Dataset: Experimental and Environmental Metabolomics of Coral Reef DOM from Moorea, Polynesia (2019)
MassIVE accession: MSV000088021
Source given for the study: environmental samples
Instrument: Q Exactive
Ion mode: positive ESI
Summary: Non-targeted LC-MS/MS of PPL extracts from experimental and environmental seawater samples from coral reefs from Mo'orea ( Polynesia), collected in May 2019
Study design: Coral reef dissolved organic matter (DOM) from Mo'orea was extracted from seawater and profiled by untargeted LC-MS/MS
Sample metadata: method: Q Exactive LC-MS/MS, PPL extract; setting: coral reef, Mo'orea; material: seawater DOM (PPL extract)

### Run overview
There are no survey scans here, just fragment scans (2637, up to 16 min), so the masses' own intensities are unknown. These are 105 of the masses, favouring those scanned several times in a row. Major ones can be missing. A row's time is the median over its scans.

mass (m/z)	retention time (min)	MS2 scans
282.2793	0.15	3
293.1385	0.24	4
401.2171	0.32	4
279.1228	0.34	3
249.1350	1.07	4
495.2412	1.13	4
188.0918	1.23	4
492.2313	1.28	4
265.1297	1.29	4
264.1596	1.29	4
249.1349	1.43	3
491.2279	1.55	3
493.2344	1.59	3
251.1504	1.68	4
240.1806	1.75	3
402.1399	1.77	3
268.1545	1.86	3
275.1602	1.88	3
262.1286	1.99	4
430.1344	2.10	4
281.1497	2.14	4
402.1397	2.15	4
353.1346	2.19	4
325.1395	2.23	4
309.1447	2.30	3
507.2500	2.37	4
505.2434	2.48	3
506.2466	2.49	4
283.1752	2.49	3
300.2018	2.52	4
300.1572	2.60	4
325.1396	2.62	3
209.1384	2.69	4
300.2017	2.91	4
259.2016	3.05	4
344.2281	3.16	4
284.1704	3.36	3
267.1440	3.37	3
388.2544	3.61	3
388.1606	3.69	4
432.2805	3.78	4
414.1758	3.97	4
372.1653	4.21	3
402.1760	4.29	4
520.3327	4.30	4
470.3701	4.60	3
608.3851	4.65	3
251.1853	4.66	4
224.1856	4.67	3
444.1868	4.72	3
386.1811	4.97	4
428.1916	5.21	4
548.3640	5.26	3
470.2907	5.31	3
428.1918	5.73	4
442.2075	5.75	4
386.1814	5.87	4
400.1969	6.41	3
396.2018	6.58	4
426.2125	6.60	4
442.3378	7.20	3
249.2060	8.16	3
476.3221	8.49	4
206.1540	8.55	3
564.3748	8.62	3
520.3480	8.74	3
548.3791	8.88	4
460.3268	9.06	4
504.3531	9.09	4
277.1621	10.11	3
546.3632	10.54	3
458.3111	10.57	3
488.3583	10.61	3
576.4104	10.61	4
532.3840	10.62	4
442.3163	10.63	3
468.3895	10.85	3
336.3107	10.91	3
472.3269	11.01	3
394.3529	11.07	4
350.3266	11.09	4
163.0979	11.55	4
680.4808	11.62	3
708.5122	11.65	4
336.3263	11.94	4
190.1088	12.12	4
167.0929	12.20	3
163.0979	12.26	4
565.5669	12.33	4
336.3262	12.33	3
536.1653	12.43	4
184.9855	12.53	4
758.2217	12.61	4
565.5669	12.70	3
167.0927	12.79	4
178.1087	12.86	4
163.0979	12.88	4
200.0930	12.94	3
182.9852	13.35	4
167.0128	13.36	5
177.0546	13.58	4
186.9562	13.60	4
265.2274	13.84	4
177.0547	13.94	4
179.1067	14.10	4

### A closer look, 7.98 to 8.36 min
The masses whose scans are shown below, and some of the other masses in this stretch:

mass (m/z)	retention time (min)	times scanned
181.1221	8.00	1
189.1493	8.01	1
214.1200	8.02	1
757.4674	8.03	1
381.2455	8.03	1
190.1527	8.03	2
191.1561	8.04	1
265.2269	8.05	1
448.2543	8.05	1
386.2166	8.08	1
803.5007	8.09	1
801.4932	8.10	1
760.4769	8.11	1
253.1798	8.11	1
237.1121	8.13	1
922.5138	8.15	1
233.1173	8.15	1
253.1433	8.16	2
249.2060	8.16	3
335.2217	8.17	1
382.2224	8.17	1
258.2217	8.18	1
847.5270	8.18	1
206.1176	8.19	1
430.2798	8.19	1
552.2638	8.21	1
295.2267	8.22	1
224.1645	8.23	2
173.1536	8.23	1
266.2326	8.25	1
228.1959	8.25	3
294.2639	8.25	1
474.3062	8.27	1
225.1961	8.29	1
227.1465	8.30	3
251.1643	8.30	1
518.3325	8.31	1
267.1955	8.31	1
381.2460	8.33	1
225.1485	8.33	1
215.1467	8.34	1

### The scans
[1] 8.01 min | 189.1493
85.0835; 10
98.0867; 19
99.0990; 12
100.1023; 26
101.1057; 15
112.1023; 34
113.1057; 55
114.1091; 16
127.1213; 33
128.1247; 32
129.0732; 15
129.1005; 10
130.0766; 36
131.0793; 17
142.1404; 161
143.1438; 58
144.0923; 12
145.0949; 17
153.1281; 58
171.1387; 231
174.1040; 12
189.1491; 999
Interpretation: Likely formula C10H20O3 ([M+H]+, ion C10H21O3+).

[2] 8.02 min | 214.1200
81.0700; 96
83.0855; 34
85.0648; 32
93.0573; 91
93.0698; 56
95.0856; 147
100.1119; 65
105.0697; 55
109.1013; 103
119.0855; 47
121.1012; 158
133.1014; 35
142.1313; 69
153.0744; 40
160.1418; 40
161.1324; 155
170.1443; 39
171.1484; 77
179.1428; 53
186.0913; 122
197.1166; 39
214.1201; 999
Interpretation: Best ion formula, uncertain: C12H17NNaO+. (p = 0.80)

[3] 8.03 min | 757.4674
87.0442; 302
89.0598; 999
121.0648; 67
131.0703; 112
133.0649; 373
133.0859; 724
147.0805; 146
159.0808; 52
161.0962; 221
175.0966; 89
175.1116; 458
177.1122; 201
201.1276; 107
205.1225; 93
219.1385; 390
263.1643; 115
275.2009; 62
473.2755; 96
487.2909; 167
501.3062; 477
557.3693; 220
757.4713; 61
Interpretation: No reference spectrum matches. Ranked ion formulas (unconfirmed): C40H70O11P+ 0.09. By mass alone: 133.0859 C6H13O3+, 131.0703 C6H11O3+, 121.0648 C8H9O+, 89.0598 C4H9O2+, 87.0442 C4H7O2+. Commonly read as 133.0859 (polyethylene glycol unit), 89.0598 (polyethylene glycol unit), though other structures fit.

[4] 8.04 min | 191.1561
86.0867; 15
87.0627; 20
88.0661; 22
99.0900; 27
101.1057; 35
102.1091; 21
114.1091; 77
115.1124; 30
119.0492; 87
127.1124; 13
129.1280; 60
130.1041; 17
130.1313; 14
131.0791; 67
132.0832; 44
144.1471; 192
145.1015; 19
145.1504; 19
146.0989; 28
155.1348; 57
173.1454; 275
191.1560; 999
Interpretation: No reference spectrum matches. Formula: undetermined. Mass differences fit H2O to 173.1454, 2 H2O to 155.1348, C2H7N to 146.0989, C3H9N to 132.0832. By mass alone: 145.1015 C11H13+.

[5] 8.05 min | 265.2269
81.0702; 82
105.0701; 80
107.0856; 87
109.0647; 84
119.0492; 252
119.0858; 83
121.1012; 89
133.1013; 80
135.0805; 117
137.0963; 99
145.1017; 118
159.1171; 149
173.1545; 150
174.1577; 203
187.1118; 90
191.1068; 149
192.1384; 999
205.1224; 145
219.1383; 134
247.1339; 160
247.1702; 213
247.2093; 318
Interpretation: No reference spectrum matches. Formula: undetermined. By mass alone: 137.0963 C9H13O+, 135.0805 C9H11O+, 121.1012 C9H13+, 109.0647 C7H9O+, 107.0856 C8H11+.

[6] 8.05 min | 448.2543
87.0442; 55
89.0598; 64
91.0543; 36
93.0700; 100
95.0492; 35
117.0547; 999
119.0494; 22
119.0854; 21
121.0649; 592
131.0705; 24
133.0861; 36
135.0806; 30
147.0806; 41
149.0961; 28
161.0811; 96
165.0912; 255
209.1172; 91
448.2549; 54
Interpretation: Likely COC(=O)COCCOCCOCCOCCOCCOCCOc1ccccc1 (C21H34O9, [M+NH4]+). (p = 0.72). Class: Phenol ethers.
Candidates for C21H34O9 [M+NH4]+, with the chance of each: 0.72 COC(=O)COCCOCCOCCOCCOCCOCCOc1ccccc1; 0.28 something else

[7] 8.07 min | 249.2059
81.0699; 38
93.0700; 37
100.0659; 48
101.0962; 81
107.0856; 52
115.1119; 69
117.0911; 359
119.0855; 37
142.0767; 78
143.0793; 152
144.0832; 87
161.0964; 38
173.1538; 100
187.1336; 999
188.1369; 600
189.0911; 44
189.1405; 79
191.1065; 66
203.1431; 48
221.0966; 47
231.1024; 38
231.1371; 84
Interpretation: Best ion formula, uncertain: C13H29O4+. (p = 0.56)

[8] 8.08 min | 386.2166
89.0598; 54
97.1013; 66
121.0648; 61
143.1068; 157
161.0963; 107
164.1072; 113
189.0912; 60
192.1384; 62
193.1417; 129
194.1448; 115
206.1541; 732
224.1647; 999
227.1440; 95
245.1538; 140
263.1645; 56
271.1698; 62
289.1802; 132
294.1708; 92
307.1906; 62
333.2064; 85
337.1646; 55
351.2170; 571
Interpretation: Likely formula C19H31NO7 ([M+H]+, ion C19H32NO7+). This scan alone may not settle the call. (p = 0.83)

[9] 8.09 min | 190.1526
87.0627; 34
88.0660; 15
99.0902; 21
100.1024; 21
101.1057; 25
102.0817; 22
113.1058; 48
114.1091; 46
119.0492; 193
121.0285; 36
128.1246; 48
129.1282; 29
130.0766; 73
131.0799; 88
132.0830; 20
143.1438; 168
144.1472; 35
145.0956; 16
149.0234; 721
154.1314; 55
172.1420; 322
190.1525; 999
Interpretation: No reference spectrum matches. Formula: undetermined. Mass differences fit H2O to 172.1420, C3H9N to 131.0799.

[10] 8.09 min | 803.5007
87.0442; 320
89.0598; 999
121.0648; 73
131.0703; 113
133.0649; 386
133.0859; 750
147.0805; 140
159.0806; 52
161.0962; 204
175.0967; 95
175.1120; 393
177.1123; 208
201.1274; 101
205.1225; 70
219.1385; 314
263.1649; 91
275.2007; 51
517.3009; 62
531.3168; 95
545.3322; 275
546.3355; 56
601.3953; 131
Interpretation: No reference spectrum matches. Formula: undetermined. By mass alone: 133.0859 C6H13O3+, 131.0703 C6H11O3+, 121.0648 C8H9O+, 89.0598 C4H9O2+, 87.0442 C4H7O2+. Commonly read as 133.0859 (polyethylene glycol unit), 89.0598 (polyethylene glycol unit), though other structures fit.

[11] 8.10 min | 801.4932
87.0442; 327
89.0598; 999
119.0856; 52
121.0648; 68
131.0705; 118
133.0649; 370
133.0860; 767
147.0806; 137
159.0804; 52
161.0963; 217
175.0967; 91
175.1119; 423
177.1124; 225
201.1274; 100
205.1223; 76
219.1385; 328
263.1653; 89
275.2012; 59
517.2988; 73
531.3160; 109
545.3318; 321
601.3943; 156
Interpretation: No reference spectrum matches. Formula: undetermined. By mass alone: 133.0860 C6H13O3+, 131.0705 C6H11O3+, 121.0648 C8H9O+, 89.0598 C4H9O2+, 87.0442 C4H7O2+. Commonly read as 133.0860 (polyethylene glycol unit), 89.0598 (polyethylene glycol unit), though other structures fit.

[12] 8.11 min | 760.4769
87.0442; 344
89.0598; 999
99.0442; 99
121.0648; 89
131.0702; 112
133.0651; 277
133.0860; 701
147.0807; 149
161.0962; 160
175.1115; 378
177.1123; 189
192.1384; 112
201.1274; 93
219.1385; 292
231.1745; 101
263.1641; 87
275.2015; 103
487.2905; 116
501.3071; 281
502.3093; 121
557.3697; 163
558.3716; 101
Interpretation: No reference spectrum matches. Formula: undetermined. By mass alone: 133.0860 C6H13O3+, 131.0702 C6H11O3+, 99.0442 C5H7O2+, 89.0598 C4H9O2+, 87.0442 C4H7O2+. Commonly read as 133.0860 (polyethylene glycol unit), 89.0598 (polyethylene glycol unit), though other structures fit.

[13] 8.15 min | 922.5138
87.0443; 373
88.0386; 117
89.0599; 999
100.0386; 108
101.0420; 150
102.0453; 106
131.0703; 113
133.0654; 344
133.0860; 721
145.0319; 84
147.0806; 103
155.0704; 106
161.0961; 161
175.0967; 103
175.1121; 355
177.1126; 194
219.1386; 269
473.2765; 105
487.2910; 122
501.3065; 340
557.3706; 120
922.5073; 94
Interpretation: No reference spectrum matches. Formula: undetermined. By mass alone: 155.0704 C8H11O3+, 133.0860 C6H13O3+, 131.0703 C6H11O3+, 89.0599 C4H9O2+, 87.0443 C4H7O2+. Commonly read as 133.0860 (polyethylene glycol unit), 89.0599 (polyethylene glycol unit), though other structures fit.

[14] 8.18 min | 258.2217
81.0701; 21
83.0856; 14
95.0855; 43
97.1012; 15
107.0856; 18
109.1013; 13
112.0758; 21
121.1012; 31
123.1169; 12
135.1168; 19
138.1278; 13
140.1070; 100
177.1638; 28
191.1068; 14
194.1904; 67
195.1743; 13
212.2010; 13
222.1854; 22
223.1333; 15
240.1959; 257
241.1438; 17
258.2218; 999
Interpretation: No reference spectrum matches. Formula: undetermined. By mass alone: 135.1168 C10H15+, 121.1012 C9H13+, 107.0856 C8H11+, 95.0855 C7H11+, 81.0701 C6H9+.

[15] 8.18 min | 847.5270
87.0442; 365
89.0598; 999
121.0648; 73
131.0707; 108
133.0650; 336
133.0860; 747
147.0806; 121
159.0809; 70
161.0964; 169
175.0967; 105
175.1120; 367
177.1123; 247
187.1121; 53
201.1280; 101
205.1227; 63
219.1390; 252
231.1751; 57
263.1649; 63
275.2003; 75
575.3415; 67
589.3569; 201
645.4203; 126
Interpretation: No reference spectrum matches. Formula: undetermined. By mass alone: 133.0860 C6H13O3+, 131.0707 C6H11O3+, 121.0648 C8H9O+, 89.0598 C4H9O2+, 87.0442 C4H7O2+. Commonly read as 133.0860 (polyethylene glycol unit), 89.0598 (polyethylene glycol unit), though other structures fit.

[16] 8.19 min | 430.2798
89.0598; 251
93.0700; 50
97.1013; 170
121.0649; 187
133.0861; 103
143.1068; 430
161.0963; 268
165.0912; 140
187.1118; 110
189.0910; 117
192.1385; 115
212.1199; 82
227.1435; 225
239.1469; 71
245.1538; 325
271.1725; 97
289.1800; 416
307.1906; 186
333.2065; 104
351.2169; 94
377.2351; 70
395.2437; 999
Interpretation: Likely formula C22H36O7 ([M+NH4]+, ion C22H40NO7+). (p = 0.90)

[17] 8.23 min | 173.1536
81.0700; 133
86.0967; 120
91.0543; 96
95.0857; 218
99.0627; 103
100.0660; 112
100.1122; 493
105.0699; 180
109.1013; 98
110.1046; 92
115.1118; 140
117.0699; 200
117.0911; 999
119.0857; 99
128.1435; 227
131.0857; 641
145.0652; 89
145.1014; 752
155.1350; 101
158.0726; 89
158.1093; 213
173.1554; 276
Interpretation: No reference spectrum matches. Formula: undetermined. Mass differences fit C4H8 to 117.0911. By mass alone: 128.1435 C8H18N+, 117.0911 C6H13O2+, 115.1118 C7H15O+, 100.1122 C6H14N+.

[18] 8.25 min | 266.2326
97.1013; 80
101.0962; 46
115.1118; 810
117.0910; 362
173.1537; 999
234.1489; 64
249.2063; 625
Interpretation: Likely Tri(propylene glycol) butyl ether, CCCCOCC(C)OCC(C)OCC(C)O (C13H28O4, [M+NH4]+). (p = 0.71). Class: Organooxygen compounds.
Candidates for C13H28O4 [M+NH4]+, with the chance of each: 0.71 Tri(propylene glycol) butyl ether, CCCCOCC(C)OCC(C)OCC(C)O; 0.08 3-[3-(3-butoxypropoxy)propoxy]propan-1-ol, CCCCOCCCOCCCOCCCO; 0.21 something else

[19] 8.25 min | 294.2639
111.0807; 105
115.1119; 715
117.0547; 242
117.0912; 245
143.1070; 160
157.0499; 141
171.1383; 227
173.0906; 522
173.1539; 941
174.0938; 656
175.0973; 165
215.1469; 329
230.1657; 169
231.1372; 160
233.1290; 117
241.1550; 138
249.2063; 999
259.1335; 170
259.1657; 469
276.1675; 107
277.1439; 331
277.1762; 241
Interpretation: Best ion formula, uncertain: C15H36NO4+. This scan alone may not settle the call.

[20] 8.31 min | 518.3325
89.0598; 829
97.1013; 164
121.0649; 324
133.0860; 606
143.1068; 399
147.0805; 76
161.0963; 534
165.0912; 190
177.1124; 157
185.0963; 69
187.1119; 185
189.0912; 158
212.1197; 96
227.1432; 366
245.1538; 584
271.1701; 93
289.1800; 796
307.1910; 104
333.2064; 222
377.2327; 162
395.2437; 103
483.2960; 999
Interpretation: Likely formula C26H44O9 ([M+NH4]+, ion C26H48NO9+). (p = 0.91) Class: Benzene and substituted derivatives.

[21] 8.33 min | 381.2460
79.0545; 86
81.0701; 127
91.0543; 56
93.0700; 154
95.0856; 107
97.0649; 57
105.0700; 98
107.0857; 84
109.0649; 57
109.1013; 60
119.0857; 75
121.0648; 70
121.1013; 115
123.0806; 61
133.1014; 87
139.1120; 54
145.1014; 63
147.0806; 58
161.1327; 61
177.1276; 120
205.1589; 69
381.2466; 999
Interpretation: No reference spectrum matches. Ranked ion formulas (unconfirmed): C22H37O3S+ 0.56. By mass alone: 121.1013 C9H13+, 105.0700 C8H9+, 95.0856 C7H11+, 93.0700 C7H9+, 81.0701 C6H9+.

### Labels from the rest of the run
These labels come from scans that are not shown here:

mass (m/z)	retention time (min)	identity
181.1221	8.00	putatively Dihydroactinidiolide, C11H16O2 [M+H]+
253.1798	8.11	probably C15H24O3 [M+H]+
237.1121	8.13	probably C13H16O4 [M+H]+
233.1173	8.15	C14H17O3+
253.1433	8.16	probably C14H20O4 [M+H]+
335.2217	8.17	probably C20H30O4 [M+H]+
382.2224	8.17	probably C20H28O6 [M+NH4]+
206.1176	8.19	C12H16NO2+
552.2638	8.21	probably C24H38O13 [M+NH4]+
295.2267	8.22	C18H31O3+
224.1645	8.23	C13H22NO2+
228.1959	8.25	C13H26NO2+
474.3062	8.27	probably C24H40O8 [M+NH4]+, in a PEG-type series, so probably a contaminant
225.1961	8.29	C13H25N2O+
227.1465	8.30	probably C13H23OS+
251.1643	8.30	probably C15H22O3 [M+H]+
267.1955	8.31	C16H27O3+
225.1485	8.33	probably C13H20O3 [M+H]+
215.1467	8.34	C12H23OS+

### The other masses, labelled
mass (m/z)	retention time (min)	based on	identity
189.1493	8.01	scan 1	probably C10H20O3 [M+H]+
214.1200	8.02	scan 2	tentatively C12H17NNaO+
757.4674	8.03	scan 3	not assigned
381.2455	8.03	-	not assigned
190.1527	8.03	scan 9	not assigned
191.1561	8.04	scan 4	not assigned
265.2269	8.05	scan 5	not assigned
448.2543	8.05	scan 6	likely COC(=O)COCCOCCOCCOCCOCCOCCOc1ccccc1, C21H34O9 [M+NH4]+, usually a lab contaminant
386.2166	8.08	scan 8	probably C19H31NO7 [M+H]+
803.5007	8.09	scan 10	not assigned
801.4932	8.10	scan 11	not assigned
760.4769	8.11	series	probably a PEG-type polymer or detergent, one of a series with steps of C2H4O
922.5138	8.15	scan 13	not assigned
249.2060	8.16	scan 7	tentatively C13H29O4+
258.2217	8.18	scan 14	not assigned
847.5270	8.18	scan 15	not assigned
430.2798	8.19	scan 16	probably C22H36O7 [M+NH4]+, in a PEG-type series, so probably a contaminant
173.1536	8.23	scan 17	not assigned
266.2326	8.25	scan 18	likely Tri(propylene glycol) butyl ether, C13H28O4 [M+NH4]+, usually a lab contaminant
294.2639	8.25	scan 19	tentatively C15H36NO4+
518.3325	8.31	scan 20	probably C26H44O9 [M+NH4]+, in a PEG-type series, so probably a contaminant
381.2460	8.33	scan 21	not assigned